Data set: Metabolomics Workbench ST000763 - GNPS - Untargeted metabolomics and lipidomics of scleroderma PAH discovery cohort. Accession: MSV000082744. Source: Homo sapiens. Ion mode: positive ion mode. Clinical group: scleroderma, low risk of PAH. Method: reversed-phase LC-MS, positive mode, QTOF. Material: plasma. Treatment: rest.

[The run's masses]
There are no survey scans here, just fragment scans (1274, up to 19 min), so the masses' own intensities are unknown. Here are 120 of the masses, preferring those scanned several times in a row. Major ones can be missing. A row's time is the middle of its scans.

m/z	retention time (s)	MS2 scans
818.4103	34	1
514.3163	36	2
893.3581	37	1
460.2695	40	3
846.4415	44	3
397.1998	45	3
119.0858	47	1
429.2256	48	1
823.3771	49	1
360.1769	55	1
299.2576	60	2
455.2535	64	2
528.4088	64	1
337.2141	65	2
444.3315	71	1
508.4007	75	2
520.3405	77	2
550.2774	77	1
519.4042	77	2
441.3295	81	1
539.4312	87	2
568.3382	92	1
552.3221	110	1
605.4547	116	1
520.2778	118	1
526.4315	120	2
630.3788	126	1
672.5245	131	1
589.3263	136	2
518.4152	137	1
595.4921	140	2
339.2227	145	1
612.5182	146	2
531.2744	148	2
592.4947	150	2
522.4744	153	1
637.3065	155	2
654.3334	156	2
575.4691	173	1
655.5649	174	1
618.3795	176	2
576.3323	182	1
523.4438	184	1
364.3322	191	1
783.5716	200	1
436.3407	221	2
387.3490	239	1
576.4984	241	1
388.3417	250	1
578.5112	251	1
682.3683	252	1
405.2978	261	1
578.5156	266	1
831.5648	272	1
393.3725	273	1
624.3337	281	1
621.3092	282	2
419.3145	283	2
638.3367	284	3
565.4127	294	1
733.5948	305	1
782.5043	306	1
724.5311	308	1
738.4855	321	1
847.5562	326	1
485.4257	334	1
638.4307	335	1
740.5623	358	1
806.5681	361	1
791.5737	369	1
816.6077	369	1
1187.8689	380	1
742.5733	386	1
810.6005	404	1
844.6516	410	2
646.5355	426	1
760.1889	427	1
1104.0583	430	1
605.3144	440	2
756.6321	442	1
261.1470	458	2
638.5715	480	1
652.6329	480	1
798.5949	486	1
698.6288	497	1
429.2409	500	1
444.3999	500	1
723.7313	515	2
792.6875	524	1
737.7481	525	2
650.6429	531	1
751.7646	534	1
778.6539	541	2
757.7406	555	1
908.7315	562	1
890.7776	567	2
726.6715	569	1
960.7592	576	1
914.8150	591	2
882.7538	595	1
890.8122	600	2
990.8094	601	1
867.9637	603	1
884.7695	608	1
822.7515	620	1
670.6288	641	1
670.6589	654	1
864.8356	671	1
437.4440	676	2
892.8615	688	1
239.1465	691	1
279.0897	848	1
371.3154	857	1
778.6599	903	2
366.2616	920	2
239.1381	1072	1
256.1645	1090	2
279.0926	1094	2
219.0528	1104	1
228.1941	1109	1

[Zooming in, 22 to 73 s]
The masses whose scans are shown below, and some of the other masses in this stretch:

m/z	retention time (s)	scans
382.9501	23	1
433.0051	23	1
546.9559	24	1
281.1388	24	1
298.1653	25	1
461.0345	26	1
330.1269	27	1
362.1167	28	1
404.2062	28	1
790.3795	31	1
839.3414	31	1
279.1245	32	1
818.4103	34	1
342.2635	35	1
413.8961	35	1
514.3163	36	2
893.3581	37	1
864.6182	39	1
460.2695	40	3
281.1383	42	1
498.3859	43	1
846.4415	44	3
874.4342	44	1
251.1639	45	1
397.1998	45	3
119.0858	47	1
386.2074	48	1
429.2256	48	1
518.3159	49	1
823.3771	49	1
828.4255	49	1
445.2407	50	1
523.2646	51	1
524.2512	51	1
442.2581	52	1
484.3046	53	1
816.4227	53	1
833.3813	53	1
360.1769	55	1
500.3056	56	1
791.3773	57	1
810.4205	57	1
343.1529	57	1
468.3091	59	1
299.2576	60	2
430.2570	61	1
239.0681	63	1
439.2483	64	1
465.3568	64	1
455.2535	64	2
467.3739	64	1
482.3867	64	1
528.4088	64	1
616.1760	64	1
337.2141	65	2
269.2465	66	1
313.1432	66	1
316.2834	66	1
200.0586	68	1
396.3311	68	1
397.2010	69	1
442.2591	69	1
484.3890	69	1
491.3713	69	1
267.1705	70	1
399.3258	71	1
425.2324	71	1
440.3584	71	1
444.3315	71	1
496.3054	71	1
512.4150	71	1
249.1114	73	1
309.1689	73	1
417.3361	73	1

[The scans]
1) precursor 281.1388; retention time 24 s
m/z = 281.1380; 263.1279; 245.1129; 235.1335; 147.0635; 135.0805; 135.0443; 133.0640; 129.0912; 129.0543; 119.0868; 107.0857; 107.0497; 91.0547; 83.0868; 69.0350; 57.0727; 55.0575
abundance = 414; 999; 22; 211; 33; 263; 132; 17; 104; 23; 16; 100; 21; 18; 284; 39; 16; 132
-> Composition C15H21O5+; not identified further. Class: Benzene and substituted derivatives.
Annotated peaks:
  83.0868 C6H11+ loss of C9H10O5
  107.0857 C8H11+ loss of C7H10O5
  129.0912 C7H13O2+ loss of C8H8O3
  135.0443 C8H7O2+ loss of C7H14O3
  135.0805 C9H11O+ loss of C6H10O4
  235.1335 C14H19O3+ loss of CH2O2
  263.1279 C15H19O4+ loss of H2O
  281.1380 precursor

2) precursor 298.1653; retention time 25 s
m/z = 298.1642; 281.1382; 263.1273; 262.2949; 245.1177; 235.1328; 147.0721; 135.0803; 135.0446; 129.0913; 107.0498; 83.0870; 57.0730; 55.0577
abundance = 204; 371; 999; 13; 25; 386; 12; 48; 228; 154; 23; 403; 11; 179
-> [M+NH4]+ of C15H20O5; best candidate, uncertain: 3-(4-carboxy-4-methylpentoxy)-4-methylbenzoic acid, Cc1ccc(C(=O)O)cc1OCCCC(C)(C)C(=O)O.
Annotated peaks:
  129.0913 C7H13O2+ loss of C8H11NO3
  135.0446 C8H7O2+ loss of C7H17NO3
  135.0803 C9H11O+ loss of C6H13NO4
  235.1328 C14H19O3+ loss of CH5NO2
  263.1273 C15H19O4+ loss of H2O + NH3
  281.1382 C15H21O5+ loss of NH3
  298.1642 precursor
Structure candidates for C15H20O5 [M+NH4]+, most likely first:
  0.70 3-(4-carboxy-4-methylpentoxy)-4-methylbenzoic acid, Cc1ccc(C(=O)O)cc1OCCCC(C)(C)C(=O)O
  0.30 not listed

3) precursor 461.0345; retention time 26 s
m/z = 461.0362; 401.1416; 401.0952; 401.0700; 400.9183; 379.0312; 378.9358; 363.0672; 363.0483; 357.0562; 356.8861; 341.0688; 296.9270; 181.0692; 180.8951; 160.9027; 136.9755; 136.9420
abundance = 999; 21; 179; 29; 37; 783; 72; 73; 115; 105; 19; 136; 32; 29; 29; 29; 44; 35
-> Formula candidates: C12H19N2O13P2+ 0.10.

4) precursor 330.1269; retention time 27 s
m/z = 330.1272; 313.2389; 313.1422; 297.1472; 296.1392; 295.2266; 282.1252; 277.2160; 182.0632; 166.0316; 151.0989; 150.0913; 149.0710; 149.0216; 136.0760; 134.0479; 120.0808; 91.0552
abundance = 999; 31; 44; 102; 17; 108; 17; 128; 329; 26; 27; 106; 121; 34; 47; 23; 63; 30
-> [M+H]+ of C17H19N3O2S: Ufiprazole, COc1ccc2nc(SCc3ncc(C)c(OC)c3C)[nH]c2c1. Class: Benzimidazoles.
Annotated peaks:
  91.0552 C7H7+
  120.0808 C8H10N+
  136.0760 C8H10NO+ (*c1ncc(C)c(OC)c1C)
  149.0710 C8H9N2O+ (*c1nc2ccc(OC)cc2[nH]1)
  150.0913 C9H12NO+ (*Cc1ncc(C)c(OC)c1C)
  166.0316 C8H8NOS+ loss of C9H12N2O
  182.0632 C9H12NOS+ (*SCc1ncc(C)c(OC)c1C)
  282.1252 C16H16N3O2+ loss of CH4S
  296.1392 C17H18N3O2+ loss of H2S
  297.1472 C17H19N3O2+•
  330.1272 precursor
Structure candidates for C17H19N3O2S [M+H]+, most likely first:
  0.92 Ufiprazole, COc1ccc2nc(SCc3ncc(C)c(OC)c3C)[nH]c2c1
  0.08 not listed

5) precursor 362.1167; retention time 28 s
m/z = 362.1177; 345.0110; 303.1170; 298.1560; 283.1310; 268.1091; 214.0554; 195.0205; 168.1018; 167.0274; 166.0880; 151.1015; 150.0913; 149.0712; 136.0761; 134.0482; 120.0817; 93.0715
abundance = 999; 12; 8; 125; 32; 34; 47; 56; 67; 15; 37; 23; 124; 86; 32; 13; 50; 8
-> [M+H]+ of C17H19N3O4S: Omeprazole sulfone, COc1ccc2nc(S(=O)(=O)Cc3ncc(C)c(OC)c3C)[nH]c2c1. Class: Benzimidazoles.
Annotated peaks:
  120.0817 C8H10N+
  134.0482 C7H6N2O+•
  136.0761 C8H10NO+ (*c1ncc(C)c(OC)c1C)
  149.0712 C8H9N2O+ (*c1nc2ccc(OC)cc2[nH]1)
  150.0913 C9H12NO+ (*Cc1ncc(C)c(OC)c1C)
  167.0274 C7H7N2OS+ loss of C10H13NO3
  168.1018 C9H14NO2+ loss of C8H6N2O2S
  214.0554 C12H10N2S+•
  268.1091 C15H14N3O2+ loss of C2H6O2S
  283.1310 C16H17N3O2+•
  298.1560 C17H20N3O2+ loss of O2S
  303.1170 C16H19N2O2S+ loss of CHNO2
  362.1177 precursor
Structure candidates for C17H19N3O4S [M+H]+, most likely first:
  0.93 Omeprazole sulfone, COc1ccc2nc(S(=O)(=O)Cc3ncc(C)c(OC)c3C)[nH]c2c1
  0.07 not listed

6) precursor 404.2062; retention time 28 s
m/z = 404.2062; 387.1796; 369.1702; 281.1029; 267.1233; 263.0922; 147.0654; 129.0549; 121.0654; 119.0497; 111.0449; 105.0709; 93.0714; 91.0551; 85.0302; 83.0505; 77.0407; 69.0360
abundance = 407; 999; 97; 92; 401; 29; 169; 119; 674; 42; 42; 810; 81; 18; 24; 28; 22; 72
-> C22H30NO6+; most likely C22H26O6 as [M+NH4]+. No structure assigned.
Annotated peaks:
  105.0709 C8H9+
  111.0449 C6H7O2+
  119.0497 C8H7O+
  121.0654 C8H9O+
  129.0549 C6H9O3+
  147.0654 C6H11O4+
  267.1233 C14H19O5+ loss of C8H11NO
  281.1029 C14H17O6+ loss of C8H13N
  369.1702 C22H25O5+ loss of H2O + NH3
  387.1796 C22H27O6+ loss of NH3
  404.2062 precursor
Structure candidates for C22H26O6 [M+NH4]+, most likely first:
  0.47 Cc1ccc(C2OC3COC(c4ccc(C)cc4)OC3C(C(O)CO)O2)cc1
  0.06 Cc1cccc(C2OC3COC(c4cccc(C)c4)OC3C(C(O)CO)O2)c1
  0.05 Cc1ccccc1C1OC2COC(c3ccccc3C)OC2C(C(O)CO)O1
  0.04 Cc1ccc(C2OCC(C3OC(c4ccc(C)cc4)OC3C(O)CO)O2)cc1
  0.38 not listed

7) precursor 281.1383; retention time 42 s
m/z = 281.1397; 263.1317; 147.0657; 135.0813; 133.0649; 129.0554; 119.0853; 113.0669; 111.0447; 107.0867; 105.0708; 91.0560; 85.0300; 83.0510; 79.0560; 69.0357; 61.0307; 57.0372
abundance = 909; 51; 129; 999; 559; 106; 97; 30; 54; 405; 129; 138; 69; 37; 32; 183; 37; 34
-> Composition C15H21O5+; not identified further.
Annotated peaks:
  105.0708 C8H9+ loss of C7H12O5
  107.0867 C8H11+ loss of C7H10O5
  111.0447 C6H7O2+ loss of C9H14O3
  119.0853 C9H11+ loss of C6H10O5
  129.0554 C6H9O3+ loss of C9H12O2
  133.0649 C9H9O+ loss of C6H12O4
  135.0813 C9H11O+ loss of C6H10O4
  147.0657 C6H11O4+ loss of C9H10O
  281.1397 precursor

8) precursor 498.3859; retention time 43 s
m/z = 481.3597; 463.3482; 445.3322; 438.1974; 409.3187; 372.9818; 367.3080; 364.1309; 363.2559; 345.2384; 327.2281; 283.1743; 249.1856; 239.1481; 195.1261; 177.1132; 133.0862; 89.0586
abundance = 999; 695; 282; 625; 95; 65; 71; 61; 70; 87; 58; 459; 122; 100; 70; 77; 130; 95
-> Mass differences fit NH3 to 481.3597.

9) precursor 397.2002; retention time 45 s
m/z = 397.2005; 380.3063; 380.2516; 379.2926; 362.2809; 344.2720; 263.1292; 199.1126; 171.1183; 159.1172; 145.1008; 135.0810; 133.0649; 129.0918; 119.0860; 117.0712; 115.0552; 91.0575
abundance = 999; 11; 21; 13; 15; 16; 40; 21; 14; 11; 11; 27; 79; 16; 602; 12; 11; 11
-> Composition C24H29O5+; not identified further.
Annotated peaks:
  119.0860 C9H11+
  133.0649 C9H9O+
  135.0810 C9H11O+
  263.1292 C15H19O4+ loss of C9H10O
  397.2005 precursor
Structure candidates for C24H30O6 [M+H-H2O]+, most likely first:
  0.21 Dimethyldibenzylidene sorbitol, Cc1ccc(C2OC3COC(c4ccc(C)c(C)c4)OC3C(C(O)CO)O2)cc1C
  0.07 Cc1ccc(C)c(C2OC3COC(c4cc(C)ccc4C)OC3C(C(O)CO)O2)c1
  0.72 not listed

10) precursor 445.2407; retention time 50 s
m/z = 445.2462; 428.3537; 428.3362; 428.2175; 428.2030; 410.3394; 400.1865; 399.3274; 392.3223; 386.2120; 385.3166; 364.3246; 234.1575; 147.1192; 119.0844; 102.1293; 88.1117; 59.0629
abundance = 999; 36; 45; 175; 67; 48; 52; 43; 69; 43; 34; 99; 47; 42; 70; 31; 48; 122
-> Mass differences fit NH3 to 428.2175, C2H7N to 400.1865. Small ions: 88.1117 C5H14N+.

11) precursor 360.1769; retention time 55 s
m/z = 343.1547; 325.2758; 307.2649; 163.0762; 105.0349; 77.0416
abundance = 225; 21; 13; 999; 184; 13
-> [M+NH4]+ of C20H22O5; a weak lead is Di(propylene glycol) dibenzoate, CC(COCC(C)OC(=O)c1ccccc1)OC(=O)c1ccccc1 or something close to it.
Annotated peaks:
  163.0762 C10H11O2+ loss of C10H15NO3
  343.1547 C20H23O5+ loss of NH3
Structure candidates for C20H22O5 [M+NH4]+, most likely first:
  0.40 Di(propylene glycol) dibenzoate, CC(COCC(C)OC(=O)c1ccccc1)OC(=O)c1ccccc1
  0.08 3-(3-benzoyloxypropoxy)propyl benzoate, O=C(OCCCOCCCOC(=O)c1ccccc1)c1ccccc1
  0.04 2-(2-benzoyloxypropoxy)propyl benzoate, CC(COC(=O)c1ccccc1)OCC(C)OC(=O)c1ccccc1
  0.03 2-(1-benzoyloxypropan-2-yloxy)propyl benzoate, CC(COC(=O)c1ccccc1)OC(C)COC(=O)c1ccccc1
  0.45 not listed

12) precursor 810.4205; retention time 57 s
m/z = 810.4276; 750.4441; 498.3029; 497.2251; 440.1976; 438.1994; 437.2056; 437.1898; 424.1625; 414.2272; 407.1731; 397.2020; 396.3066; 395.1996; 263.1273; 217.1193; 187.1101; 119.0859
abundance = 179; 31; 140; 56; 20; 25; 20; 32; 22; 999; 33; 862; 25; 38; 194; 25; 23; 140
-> Best ion formula, uncertain: C48H60NO10+. Another ion of the same compound would help confirm this.
Annotated peaks:
  119.0859 C9H11+
  263.1273 C15H19O4+
  397.2020 C24H29O5+
  414.2272 C24H32NO5+
  498.3029 C33H40NO3+
  810.4276 precursor

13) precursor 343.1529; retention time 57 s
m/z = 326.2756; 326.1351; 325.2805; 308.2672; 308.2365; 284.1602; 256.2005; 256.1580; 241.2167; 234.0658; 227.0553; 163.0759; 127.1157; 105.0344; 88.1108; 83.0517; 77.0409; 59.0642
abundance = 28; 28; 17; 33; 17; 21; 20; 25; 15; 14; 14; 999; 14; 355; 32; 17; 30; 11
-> Appears at about the same time as scan 11, and together they fit one molecule, C20H22O5, as [M+NH4]+ there and [M+H]+ here. That would make the ion C20H23O5+.
Annotated peaks:
  105.0344 C7H5O+
  163.0759 C10H11O2+ loss of C10H12O3

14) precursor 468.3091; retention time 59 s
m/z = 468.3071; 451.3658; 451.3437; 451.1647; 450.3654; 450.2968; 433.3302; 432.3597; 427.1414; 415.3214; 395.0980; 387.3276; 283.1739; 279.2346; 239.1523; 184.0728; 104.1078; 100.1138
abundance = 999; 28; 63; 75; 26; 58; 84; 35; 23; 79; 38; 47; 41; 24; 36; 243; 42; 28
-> [M+H]+ of LPC 14:0, C22H46NO7P (rule-based lipid annotation).
Annotated peaks:
  104.1078 C5H14NO+
  184.0728 C5H15NO4P+
  239.1523 C13H21NO3+•
  450.2968 C22H45NO6P+ loss of H2O
  468.3071 precursor

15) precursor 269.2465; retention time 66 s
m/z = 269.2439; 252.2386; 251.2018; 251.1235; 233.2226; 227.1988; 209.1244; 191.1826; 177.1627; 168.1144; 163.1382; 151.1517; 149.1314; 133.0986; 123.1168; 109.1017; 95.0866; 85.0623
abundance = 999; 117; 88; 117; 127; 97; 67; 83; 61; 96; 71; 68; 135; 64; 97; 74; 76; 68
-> Small ions: 123.1168 C9H15+, 109.1017 C8H13+.

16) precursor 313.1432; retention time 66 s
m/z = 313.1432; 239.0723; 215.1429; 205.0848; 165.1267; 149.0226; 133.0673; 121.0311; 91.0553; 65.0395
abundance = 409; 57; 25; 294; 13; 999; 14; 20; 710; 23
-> Likely Benzyl butyl phthalate, CCCCOC(=O)c1ccccc1C(=O)OCc1ccccc1 or a close isomer (C19H20O4, [M+H]+). Class: Benzene and substituted derivatives.
Annotated peaks:
  91.0553 C7H7+
  149.0226 C8H5O3+ loss of C11H16O
  239.0723 C15H11O3+ loss of C4H10O
  313.1432 precursor
Structure candidates for C19H20O4 [M+H]+, most likely first:
  0.45 Benzyl butyl phthalate, CCCCOC(=O)c1ccccc1C(=O)OCc1ccccc1
  0.55 not listed

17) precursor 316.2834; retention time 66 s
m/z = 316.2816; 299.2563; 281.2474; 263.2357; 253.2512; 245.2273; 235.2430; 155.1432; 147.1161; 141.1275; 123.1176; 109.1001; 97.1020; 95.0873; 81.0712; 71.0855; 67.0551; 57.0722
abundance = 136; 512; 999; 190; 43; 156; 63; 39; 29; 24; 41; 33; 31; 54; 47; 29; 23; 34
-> C18H38NO3+; most likely C18H34O3 as [M+NH4]+. No structure assigned. Class: Fatty Acyls.
Annotated peaks:
  123.1176 C9H15+
  235.2430 C17H31+
  245.2273 C18H29+
  263.2357 C18H31O+ loss of 2 H2O + NH3
  281.2474 C18H33O2+ loss of H2O + NH3
  316.2816 precursor
Structure candidates for C18H34O3 [M+NH4]+, most likely first:
  0.19 10-Oxooctadecanoic acid, CCCCCCCCC(=O)CCCCCCCCC(=O)O
  0.13 FA 18:1+1O, CCCCCCCCC1OC1CCCCCCCC(=O)O
  0.10 9-Oxooctadecanoic acid, CCCCCCCCCC(=O)CCCCCCCC(=O)O
  0.03 8-oxo-octadecanoic acid, CCCCCCCCCCC(=O)CCCCCCC(=O)O
  0.03 12-Oxooctadecanoic acid, CCCCCCC(=O)CCCCCCCCCCC(=O)O
  0.52 not listed

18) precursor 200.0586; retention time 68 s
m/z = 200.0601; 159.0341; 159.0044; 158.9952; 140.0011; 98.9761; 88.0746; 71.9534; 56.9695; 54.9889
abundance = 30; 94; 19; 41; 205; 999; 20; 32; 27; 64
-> Reads as calcium adduct ion (CaC7H14NO3+).

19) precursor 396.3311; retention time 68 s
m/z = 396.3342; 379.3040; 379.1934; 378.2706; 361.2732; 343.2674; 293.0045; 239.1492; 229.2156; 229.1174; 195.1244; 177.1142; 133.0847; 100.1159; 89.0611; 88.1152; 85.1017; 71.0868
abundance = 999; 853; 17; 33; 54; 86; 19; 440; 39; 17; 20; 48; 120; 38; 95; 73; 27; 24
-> C20H46NO6+; most likely C20H42O6 as [M+NH4]+. No structure assigned. Class: Organooxygen compounds. A better scan would help confirm this.
Annotated peaks:
  239.1492 C10H23O6+ loss of C10H23N
  379.3040 C20H43O6+ loss of NH3
  396.3342 precursor
Structure candidates for C20H42O6 [M+NH4]+, most likely first:
  0.48 2-[2-[2-[2-(2-decoxyethoxy)ethoxy]ethoxy]ethoxy]ethanol, CCCCCCCCCCOCCOCCOCCOCCOCCO
  0.07 CC(C)CCCCCCCOCCOCCOCCOCCOCCO
  0.04 CCCCCCC(C)CCOCCOCCOCCOCCOCCO
  0.03 CC(C)CCCC(C)CCOCCOCCOCCOCCOCCO
  0.03 CCCCCCCC(C)COCCOCCOCCOCCOCCO
  0.35 not listed

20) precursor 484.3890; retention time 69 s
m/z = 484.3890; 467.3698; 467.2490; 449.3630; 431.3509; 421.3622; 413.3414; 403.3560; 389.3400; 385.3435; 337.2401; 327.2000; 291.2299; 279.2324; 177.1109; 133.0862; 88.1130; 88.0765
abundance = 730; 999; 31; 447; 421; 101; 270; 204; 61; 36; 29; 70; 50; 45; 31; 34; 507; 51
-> Small ions: 88.1130 C5H14N+, 88.0765 C4H10NO+.

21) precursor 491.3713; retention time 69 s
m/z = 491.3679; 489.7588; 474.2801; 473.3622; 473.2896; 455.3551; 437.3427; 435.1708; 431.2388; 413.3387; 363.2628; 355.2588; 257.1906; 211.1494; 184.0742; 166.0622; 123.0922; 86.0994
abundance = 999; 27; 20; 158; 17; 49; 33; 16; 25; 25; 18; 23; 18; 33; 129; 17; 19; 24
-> Mass differences fit H2O to 473.3622, 3 H2O to 437.3427. Small ions: 123.0922 C7H11N2+.

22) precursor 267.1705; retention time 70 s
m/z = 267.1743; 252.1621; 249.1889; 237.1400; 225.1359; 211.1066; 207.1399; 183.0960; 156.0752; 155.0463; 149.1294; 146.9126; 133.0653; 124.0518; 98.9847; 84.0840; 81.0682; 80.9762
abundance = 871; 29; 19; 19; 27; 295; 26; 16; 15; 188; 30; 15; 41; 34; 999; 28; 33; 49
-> Best ion formula, uncertain: C12H28O4P+. Possibly formed in the source.
Annotated peaks:
  98.9847 H4O4P+ loss of C12H24
  155.0463 C4H12O4P+ loss of C8H16
  267.1743 precursor

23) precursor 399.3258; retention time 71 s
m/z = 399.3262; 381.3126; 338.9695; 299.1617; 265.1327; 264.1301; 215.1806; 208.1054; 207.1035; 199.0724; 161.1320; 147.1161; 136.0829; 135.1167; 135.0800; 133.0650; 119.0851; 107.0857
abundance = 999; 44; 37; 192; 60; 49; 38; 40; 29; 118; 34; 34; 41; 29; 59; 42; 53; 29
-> Best ion formula, uncertain: C27H43O2+.

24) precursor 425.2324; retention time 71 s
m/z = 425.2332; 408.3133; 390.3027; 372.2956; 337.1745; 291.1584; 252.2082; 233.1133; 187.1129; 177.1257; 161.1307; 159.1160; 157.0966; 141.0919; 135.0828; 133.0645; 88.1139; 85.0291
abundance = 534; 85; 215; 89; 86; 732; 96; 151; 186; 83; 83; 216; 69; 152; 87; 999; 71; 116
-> Best ion formula, uncertain: C26H33O5+. A better scan would help confirm this.
Annotated peaks:
  85.0291 C4H5O2+
  133.0645 C9H9O+
  141.0919 C8H13O2+
  187.1129 C13H15O+
  291.1584 C17H23O4+ loss of C9H10O
  425.2332 precursor

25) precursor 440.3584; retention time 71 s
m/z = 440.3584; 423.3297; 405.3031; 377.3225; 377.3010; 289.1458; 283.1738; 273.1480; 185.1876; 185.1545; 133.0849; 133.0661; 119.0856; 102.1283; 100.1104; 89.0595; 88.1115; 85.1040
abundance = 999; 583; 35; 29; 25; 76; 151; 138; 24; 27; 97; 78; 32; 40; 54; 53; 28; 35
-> [M+NH4]+ of C22H46O7; a weak lead is CCCCCCCCCCOCCOCCOCCOCCOCCOCCO or something close to it. Class: Organooxygen compounds.
Annotated peaks:
  89.0595 C4H9O2+
  119.0856 C9H11+
  133.0661 C9H9O+
  185.1545 C11H21O2+
  283.1738 C12H27O7+ loss of C10H23N
  423.3297 C22H47O7+ loss of NH3
  440.3584 precursor

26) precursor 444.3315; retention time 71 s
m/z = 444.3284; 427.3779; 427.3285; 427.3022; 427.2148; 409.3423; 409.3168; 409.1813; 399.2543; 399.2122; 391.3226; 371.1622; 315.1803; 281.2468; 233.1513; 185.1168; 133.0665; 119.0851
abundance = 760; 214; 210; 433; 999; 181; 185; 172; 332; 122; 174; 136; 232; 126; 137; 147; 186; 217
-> Small ions: 119.0851 C9H11+.

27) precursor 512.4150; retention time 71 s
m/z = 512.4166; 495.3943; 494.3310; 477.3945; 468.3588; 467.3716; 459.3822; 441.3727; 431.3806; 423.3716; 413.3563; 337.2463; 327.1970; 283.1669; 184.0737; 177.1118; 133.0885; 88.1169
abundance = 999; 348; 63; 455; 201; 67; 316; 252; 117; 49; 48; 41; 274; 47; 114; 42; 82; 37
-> Best ion formula, uncertain: C26H58NO8+. A better scan would help confirm this.

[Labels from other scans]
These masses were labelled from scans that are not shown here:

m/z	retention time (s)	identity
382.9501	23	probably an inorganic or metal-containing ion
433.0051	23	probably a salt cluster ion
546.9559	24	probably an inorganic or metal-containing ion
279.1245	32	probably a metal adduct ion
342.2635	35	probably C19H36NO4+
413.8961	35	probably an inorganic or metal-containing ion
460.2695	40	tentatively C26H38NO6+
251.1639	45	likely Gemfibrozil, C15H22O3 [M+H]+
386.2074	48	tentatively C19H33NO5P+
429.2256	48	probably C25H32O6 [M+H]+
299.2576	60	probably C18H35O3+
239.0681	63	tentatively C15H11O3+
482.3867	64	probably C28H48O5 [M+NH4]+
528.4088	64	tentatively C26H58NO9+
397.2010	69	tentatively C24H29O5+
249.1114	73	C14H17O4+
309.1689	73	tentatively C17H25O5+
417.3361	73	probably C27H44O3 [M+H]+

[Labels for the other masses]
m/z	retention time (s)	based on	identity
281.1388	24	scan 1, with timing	probably [M+H]+ of the molecule that gives 298.1653 (C15H20O5)
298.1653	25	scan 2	tentatively 3-(4-carboxy-4-methylpentoxy)-4-methylbenzoic acid, C15H20O5 [M+NH4]+
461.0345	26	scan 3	unlabelled
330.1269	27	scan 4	Ufiprazole, C17H19N3O2S [M+H]+
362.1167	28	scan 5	Omeprazole sulfone, C17H19N3O4S [M+H]+
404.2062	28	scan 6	probably C22H26O6 [M+NH4]+
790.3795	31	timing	probably [2M+NH4]+ of the molecule that gives 404.2062 (C22H26O6)
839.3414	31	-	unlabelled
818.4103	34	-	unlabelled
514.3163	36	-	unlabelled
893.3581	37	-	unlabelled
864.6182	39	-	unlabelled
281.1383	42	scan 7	C15H21O5+
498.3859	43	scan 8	unlabelled
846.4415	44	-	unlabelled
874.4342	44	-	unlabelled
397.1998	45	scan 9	C24H29O5+
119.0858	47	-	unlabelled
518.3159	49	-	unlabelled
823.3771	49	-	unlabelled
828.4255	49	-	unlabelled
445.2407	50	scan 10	unlabelled
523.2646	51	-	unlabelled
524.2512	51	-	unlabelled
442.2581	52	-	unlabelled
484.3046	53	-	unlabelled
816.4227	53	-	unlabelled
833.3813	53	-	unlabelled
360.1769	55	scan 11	tentatively Di(propylene glycol) dibenzoate or an isomer, C20H22O5 [M+NH4]+, usually a lab contaminant
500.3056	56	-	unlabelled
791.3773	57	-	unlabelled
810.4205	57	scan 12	tentatively C48H60NO10+
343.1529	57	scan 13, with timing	probably [M+H]+ of the molecule that gives 360.1769 (tentatively Di(propylene glycol) dibenzoate or an isomer), usually a lab contaminant
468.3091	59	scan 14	LPC 14:0, C22H46NO7P [M+H]+
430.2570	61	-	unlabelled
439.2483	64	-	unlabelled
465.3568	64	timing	probably [M+H]+ of the molecule that gives 482.3867 (C28H48O5)
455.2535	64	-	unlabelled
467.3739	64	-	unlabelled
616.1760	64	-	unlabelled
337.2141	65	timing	probably [M+K]+ of the molecule that gives 316.2834 (C18H34O3)
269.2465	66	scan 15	unlabelled
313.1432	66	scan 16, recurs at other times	likely Benzyl butyl phthalate or an isomer, C19H20O4 [M+H]+, usually a lab contaminant (perhaps background, or a peak's tail)
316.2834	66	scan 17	probably C18H34O3 [M+NH4]+
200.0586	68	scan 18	probably a calcium adduct ion
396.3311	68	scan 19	probably C20H42O6 [M+NH4]+
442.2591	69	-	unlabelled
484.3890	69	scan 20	unlabelled
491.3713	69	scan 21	unlabelled
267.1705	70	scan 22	tentatively C12H28O4P+
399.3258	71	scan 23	tentatively C27H43O2+
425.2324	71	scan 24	tentatively C26H33O5+
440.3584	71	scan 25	tentatively CCCCCCCCCCOCCOCCOCCOCCOCCOCCO or an isomer, C22H46O7 [M+NH4]+, usually a lab contaminant
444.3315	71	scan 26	unlabelled
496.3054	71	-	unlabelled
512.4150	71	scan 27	tentatively C26H58NO8+

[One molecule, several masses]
- At 25 s, 2 masses probably come from one molecule, tentatively 3-(4-carboxy-4-methylpentoxy)-4-methylbenzoic acid (C15H20O5): 298.1653 [M+NH4]+ and 281.1388 [M+H]+.
- At 28 s, 2 masses probably come from one molecule, C22H26O6: 404.2062 [M+NH4]+ and 790.3795 [2M+NH4]+.
- At 55 s, 2 masses probably come from one molecule, tentatively Di(propylene glycol) dibenzoate or an isomer (C20H22O5), usually a lab contaminant: 360.1769 [M+NH4]+ and 343.1529 [M+H]+.
- At 64 s, 2 masses probably come from one molecule, C28H48O5: 482.3867 [M+NH4]+ and 465.3568 [M+H]+.
- At 66 s, 2 masses probably come from one molecule, C18H34O3: 316.2834 [M+NH4]+ and 337.2141 [M+K]+.